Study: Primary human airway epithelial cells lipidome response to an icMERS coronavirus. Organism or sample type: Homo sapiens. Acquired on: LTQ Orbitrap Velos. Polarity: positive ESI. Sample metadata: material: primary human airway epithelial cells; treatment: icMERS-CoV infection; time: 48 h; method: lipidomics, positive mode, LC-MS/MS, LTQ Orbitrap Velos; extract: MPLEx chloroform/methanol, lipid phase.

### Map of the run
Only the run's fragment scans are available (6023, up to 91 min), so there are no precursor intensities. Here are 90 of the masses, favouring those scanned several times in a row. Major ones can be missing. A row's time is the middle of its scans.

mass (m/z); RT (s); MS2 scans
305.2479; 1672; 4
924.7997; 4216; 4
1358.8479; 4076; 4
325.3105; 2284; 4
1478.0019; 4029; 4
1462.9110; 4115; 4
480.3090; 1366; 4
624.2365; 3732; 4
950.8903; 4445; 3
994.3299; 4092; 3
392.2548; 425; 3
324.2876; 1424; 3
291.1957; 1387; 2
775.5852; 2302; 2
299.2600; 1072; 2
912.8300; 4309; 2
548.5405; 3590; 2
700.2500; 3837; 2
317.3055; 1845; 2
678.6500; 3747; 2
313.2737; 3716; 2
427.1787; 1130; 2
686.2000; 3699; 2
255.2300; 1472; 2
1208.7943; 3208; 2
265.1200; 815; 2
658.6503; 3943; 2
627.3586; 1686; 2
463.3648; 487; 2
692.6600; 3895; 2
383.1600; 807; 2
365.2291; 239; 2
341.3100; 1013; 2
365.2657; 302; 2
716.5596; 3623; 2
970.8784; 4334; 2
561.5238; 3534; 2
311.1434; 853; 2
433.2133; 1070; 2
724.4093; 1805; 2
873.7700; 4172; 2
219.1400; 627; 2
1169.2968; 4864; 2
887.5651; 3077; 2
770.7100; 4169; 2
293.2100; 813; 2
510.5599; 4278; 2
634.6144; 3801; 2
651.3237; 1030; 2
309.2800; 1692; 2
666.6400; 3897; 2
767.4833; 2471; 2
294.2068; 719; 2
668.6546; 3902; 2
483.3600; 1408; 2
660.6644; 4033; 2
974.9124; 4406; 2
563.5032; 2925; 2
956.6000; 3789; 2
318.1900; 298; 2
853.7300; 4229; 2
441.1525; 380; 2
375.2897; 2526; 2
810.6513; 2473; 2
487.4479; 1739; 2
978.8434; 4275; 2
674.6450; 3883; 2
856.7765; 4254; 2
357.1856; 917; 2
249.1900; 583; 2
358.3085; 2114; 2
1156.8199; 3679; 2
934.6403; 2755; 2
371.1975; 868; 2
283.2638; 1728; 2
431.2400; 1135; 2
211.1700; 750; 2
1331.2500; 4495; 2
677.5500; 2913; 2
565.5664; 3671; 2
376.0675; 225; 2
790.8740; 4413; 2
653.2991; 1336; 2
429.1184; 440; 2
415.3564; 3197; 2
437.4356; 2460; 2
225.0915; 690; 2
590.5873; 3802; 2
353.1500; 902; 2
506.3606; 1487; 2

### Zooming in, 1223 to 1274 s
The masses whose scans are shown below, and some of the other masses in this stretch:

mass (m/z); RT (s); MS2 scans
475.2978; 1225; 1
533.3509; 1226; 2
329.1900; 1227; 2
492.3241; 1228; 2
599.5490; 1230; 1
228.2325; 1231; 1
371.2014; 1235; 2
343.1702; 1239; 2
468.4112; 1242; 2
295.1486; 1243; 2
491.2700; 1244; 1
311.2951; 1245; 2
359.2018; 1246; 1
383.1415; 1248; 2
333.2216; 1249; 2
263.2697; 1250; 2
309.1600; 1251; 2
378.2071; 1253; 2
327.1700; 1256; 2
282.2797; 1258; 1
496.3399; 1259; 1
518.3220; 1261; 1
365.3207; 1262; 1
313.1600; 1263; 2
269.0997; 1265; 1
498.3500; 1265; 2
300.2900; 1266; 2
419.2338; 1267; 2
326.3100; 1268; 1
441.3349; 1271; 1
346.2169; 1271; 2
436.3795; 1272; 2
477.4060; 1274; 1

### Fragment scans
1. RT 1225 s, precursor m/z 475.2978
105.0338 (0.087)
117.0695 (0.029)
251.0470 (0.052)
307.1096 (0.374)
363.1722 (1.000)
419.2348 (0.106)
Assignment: Likely formula C28H43O4P ([M+H]+, ion C28H44O4P+). Class: Organic phosphoric acids and derivatives.
Ranked candidates for C28H43O4P [M+H]+:
- bis(2,4-ditert-butylphenyl) hydrogen phosphate, CC(C)(C)c1ccc(OP(=O)(O)Oc2ccc(C(C)(C)C)cc2C(C)(C)C)c(C(C)(C)C)c1 (0.35)
- none of these (0.65)
Fragment ions:
- 105.0338: C7H5O+
- 251.0470: C12H12O4P+
- 307.1096: C16H20O4P+
- 363.1722: C20H28O4P+
- 419.2348: C24H36O4P+ (loss of C4H8)

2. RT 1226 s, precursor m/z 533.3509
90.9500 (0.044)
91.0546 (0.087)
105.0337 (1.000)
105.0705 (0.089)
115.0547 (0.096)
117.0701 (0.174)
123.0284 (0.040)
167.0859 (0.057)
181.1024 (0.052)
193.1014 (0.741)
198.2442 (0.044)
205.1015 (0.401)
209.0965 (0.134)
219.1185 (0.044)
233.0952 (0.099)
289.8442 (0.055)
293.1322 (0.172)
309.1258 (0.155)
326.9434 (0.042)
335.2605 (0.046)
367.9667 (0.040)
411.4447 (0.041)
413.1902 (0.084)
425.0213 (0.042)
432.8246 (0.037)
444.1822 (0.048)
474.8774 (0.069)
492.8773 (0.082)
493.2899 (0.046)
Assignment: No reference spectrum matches. No formula scored well. Fragments with one fitting formula: 117.0701 C9H9+, 115.0547 C9H7+, 105.0705 C8H9+, 91.0546 C7H7+.

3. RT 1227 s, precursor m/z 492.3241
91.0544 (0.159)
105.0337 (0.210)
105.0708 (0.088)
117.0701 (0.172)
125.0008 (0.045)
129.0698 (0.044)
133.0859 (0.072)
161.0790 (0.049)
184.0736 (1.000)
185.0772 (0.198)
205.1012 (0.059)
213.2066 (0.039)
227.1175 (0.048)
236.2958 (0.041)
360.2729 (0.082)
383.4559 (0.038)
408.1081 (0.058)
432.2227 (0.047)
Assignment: Best ion formula, uncertain: C28H47NO4P+. This ion alone may not settle the call.
Fragment ions:
- 91.0544: C7H7+
- 105.0337: C7H5O+
- 105.0708: C8H9+
- 117.0701: C9H9+
- 125.0008: C2H6O4P+
- 129.0698: C10H9+
- 184.0736: C5H15NO4P+
- 205.1012: C16H13+

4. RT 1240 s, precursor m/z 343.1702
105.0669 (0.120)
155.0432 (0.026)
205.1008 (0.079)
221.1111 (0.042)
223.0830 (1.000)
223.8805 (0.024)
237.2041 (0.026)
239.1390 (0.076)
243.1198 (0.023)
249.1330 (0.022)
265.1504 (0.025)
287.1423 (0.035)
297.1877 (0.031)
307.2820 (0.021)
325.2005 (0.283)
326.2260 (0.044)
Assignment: Best ion formula, uncertain: C24H23O2+. A better scan would help confirm this. Much of the strong signal is not assigned to this ion.

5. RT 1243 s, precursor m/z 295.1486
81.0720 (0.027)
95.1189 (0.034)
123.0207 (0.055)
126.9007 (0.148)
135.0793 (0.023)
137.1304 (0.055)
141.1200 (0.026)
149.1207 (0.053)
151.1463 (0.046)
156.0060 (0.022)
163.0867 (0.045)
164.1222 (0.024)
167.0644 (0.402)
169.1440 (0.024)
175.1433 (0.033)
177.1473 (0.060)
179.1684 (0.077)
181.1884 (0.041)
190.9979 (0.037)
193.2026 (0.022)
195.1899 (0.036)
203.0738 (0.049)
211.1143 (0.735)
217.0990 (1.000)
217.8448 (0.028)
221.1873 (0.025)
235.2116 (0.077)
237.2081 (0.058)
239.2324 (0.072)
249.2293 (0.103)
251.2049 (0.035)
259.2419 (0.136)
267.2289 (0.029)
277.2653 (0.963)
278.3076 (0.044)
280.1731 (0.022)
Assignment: Best ion formula, uncertain: C23H19+. A better scan would help confirm this. Much of the strong signal is not assigned to this ion.

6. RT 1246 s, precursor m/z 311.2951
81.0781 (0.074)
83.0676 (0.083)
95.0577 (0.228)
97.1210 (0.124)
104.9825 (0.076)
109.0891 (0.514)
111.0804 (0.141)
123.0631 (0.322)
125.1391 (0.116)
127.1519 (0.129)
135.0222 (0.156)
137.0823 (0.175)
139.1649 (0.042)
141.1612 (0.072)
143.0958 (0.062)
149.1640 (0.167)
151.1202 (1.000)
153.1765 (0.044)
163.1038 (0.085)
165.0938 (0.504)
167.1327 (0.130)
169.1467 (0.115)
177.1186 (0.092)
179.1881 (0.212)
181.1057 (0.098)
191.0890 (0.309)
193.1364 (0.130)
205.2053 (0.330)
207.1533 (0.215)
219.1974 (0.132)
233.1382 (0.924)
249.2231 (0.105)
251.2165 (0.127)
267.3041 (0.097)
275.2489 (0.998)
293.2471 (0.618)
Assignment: Best ion formula, uncertain: C20H39O2+. Much of the strong signal is not assigned to this ion.

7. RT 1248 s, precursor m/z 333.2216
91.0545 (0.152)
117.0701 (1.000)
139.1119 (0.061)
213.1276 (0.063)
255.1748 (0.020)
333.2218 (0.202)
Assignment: Level 4: C24H29O+.
Fragment ions:
- 91.0545: C7H7+
- 117.0701: C9H9+
- 139.1119: C9H15O+
- 213.1276: C15H17O+
- 333.2218: C24H29O+ (precursor)

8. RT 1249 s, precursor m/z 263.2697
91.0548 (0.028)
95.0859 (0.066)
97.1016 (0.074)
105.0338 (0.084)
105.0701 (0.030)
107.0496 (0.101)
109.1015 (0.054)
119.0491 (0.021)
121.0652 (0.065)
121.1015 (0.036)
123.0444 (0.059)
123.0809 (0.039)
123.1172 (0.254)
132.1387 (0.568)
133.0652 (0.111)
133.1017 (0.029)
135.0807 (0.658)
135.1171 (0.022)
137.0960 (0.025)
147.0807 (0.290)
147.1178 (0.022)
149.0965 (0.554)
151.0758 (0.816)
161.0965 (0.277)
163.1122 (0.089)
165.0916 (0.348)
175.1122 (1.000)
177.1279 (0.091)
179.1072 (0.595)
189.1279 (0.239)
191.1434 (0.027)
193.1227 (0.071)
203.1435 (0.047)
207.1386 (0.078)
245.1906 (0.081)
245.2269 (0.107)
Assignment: Best ion formula, uncertain: C14H35N2O2+. This spectrum alone may not be enough to confirm it. Much of the strong signal is not assigned to this ion.

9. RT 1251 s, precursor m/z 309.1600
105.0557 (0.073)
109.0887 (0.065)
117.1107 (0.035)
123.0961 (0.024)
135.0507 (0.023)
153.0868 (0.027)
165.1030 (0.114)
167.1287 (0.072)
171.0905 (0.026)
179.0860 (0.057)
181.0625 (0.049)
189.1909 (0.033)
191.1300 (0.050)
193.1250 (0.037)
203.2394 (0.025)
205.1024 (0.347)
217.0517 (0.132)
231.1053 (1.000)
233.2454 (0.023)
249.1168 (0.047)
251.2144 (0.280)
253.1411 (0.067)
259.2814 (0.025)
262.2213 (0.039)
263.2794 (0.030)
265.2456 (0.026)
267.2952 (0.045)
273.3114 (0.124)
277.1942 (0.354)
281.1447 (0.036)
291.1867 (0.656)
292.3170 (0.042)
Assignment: Likely formula C19H20N2O2 ([M+H]+, ion C19H21N2O2+).

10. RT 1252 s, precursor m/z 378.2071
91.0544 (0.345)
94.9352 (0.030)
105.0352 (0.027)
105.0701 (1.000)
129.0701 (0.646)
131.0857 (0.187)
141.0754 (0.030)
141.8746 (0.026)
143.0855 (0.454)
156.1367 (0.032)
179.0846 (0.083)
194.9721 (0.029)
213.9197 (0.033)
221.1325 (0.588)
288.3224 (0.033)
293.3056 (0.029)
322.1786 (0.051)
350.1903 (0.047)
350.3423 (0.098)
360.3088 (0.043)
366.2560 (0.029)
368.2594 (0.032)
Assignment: Likely formula C24H24O3 ([M+NH4]+, ion C24H28NO3+).
Fragment ions:
- 91.0544: C7H7+
- 105.0701: C8H9+
- 129.0701: C10H9+
- 131.0857: C10H11+
- 143.0855: C11H11+
- 221.1325: C17H17+

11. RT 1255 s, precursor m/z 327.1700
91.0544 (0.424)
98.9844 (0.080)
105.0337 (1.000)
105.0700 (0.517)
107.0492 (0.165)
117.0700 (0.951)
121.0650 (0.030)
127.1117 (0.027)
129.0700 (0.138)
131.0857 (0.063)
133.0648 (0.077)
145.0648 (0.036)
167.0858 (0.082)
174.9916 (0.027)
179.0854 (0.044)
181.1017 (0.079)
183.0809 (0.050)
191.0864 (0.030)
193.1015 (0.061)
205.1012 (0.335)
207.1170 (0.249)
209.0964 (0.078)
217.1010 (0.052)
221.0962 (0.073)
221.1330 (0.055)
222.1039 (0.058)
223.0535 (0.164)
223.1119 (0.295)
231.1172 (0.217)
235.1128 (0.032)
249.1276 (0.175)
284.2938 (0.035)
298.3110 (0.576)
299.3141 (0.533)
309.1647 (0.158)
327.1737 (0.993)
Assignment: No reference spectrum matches. No formula scored well. Fragments with one fitting formula: 131.0857 C10H11+, 129.0700 C10H9+, 117.0700 C9H9+, 105.0700 C8H9+, 91.0544 C7H7+. Possible markers: 91.0544 (benzyl or tropylium).

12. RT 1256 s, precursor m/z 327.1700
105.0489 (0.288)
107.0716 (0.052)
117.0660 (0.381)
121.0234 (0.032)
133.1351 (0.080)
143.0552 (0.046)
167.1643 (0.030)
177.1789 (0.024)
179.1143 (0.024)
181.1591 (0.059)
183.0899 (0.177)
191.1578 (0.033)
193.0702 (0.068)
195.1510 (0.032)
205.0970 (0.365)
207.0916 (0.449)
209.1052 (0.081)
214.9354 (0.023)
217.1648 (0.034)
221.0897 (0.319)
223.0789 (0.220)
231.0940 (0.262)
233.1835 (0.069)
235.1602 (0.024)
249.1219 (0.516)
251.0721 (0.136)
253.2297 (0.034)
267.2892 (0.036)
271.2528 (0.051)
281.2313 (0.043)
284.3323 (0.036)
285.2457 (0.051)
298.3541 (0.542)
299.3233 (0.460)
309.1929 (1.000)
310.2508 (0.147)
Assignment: Best ion formula, uncertain: C19H23N2O3+. A better scan would help confirm this.

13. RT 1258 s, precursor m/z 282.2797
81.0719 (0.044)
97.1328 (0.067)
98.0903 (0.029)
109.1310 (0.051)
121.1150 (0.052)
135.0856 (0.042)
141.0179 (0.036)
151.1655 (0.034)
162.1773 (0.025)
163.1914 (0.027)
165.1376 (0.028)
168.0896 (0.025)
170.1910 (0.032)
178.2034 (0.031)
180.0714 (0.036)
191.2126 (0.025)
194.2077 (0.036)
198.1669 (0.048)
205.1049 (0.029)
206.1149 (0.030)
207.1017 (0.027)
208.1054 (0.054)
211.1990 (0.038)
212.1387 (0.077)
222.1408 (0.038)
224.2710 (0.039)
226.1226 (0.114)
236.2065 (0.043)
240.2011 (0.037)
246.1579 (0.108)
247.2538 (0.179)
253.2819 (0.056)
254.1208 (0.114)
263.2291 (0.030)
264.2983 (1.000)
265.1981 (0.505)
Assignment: Best ion formula, uncertain: C18H36NO+.

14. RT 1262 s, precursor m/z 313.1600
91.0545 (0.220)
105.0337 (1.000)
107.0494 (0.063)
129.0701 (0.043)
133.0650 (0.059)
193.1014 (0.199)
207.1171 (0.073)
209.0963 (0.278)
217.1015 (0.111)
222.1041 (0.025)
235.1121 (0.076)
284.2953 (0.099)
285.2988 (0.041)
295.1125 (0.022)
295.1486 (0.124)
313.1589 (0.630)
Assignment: Likely formula C23H20O ([M+H]+, ion C23H21O+).
Ranked candidates for C23H20O [M+H]+:
- 1,3,5-triphenylpent-2-en-1-one, O=C(C=C(CCc1ccccc1)c1ccccc1)c1ccccc1 (0.19)
- 2-benzyl-1,4-diphenylbut-3-en-1-one, O=C(c1ccccc1)C(C=Cc1ccccc1)Cc1ccccc1 (0.08)
- [(2R,3R)-2,3-diphenylcyclobutyl]-phenylmethanone, O=C(c1ccccc1)C1CC(c2ccccc2)C1c1ccccc1 (0.03)
- none of these (0.70)
Fragment ions:
- 91.0545: C7H7+
- 105.0337: C7H5O+
- 107.0494: C7H7O+
- 129.0701: C10H9+
- 133.0650: C9H9O+
- 193.1014: C15H13+
- 207.1171: C16H15+
- 209.0963: C15H13O+
- 217.1015: C17H13+ (loss of C6H8O)
- 235.1121: C17H15O+ (loss of C6H6)
- 295.1486: C23H19+ (loss of H2O)
- 313.1589: C23H21O+ (precursor)

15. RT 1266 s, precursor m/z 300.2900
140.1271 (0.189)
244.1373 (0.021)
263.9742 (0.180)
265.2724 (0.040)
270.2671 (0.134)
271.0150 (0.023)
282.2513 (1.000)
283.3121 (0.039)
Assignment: Composition C18H38NO2+; not identified further. Much of the strong signal is not assigned to this ion.

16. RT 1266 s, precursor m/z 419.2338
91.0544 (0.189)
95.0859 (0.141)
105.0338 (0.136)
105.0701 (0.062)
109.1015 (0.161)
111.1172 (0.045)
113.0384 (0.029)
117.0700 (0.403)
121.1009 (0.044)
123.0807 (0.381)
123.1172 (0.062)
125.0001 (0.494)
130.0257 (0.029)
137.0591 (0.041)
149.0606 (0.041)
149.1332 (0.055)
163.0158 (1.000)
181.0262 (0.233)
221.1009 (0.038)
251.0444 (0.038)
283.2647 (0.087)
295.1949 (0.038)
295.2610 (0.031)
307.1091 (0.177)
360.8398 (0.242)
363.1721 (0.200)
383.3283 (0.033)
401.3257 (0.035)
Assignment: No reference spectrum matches. Ranked ion formulas (unconfirmed): C24H36O4P+ 0.12. Precursor loses C4H8 to 363.1721. Fragments with one fitting formula: 149.1332 C11H17+, 123.1172 C9H15+, 123.0807 C8H11O+, 117.0700 C9H9+, 109.1015 C8H13+, 105.0701 C8H9+, 95.0859 C7H11+, 91.0544 C7H7+. Possible markers: 91.0544 (benzyl or tropylium).

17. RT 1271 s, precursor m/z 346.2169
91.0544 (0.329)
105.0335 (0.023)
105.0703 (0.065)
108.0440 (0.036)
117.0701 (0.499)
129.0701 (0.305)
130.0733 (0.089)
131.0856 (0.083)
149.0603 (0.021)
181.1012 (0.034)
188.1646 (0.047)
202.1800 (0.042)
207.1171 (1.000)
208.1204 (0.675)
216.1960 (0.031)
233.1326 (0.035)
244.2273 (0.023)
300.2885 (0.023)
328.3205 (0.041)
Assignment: Best ion formula, uncertain: C24H28NO+.
Fragment ions:
- 91.0544: C7H7+
- 105.0703: C8H9+
- 117.0701: C9H9+
- 129.0701: C10H9+
- 131.0856: C10H11+
- 207.1171: C16H15+

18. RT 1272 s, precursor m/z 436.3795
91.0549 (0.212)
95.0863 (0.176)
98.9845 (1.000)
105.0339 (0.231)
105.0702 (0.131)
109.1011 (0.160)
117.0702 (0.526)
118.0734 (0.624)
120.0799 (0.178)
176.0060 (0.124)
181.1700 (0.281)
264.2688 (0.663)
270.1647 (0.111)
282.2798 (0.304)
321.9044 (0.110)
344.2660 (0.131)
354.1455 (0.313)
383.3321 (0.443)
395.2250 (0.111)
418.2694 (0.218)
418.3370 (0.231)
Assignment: Best ion formula, uncertain: C27H50NO3+. A better scan would help confirm this.

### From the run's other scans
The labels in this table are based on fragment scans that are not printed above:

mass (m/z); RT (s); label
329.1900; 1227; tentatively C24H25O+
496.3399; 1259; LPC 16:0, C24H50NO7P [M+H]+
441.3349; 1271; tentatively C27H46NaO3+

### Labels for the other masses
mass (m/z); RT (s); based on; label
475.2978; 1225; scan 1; probably C28H43O4P [M+H]+
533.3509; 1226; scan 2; not assigned
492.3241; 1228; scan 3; tentatively C28H47NO4P+
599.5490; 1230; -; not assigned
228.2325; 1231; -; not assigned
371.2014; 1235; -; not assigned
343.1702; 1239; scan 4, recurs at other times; tentatively C24H23O2+ (the spectrum may be mixed) (perhaps background, or a peak's tail)
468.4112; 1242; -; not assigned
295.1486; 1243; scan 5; tentatively C23H19+ (the spectrum may be mixed)
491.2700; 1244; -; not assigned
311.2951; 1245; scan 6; tentatively C20H39O2+ (the spectrum may be mixed)
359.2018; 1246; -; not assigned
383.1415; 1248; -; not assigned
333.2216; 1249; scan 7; C24H29O+
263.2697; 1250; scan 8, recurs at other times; tentatively C14H35N2O2+ (the spectrum may be mixed) (perhaps background, or a peak's tail)
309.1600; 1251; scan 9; probably C19H20N2O2 [M+H]+
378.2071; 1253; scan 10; probably C24H24O3 [M+NH4]+
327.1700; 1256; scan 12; tentatively C19H23N2O3+
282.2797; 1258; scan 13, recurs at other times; tentatively C18H36NO+ (perhaps background, or a peak's tail)
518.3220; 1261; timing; probably [M+Na]+ of the molecule that gives 496.3399 (LPC 16:0)
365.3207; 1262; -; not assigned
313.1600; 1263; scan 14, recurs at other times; probably C23H20O [M+H]+ (perhaps background, or a peak's tail)
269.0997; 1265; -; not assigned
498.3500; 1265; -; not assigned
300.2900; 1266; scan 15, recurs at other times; probably C18H38NO2+ (the spectrum may be mixed) (perhaps background, or a peak's tail)
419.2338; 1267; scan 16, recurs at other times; not assigned (perhaps background, or a peak's tail)
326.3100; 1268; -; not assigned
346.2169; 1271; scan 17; tentatively C24H28NO+
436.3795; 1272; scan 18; tentatively C27H50NO3+
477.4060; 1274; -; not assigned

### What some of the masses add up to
- At 1259 s, 2 masses probably come from one molecule, LPC 16:0 (C24H50NO7P): 496.3399 [M+H]+ and 518.3220 [M+Na]+.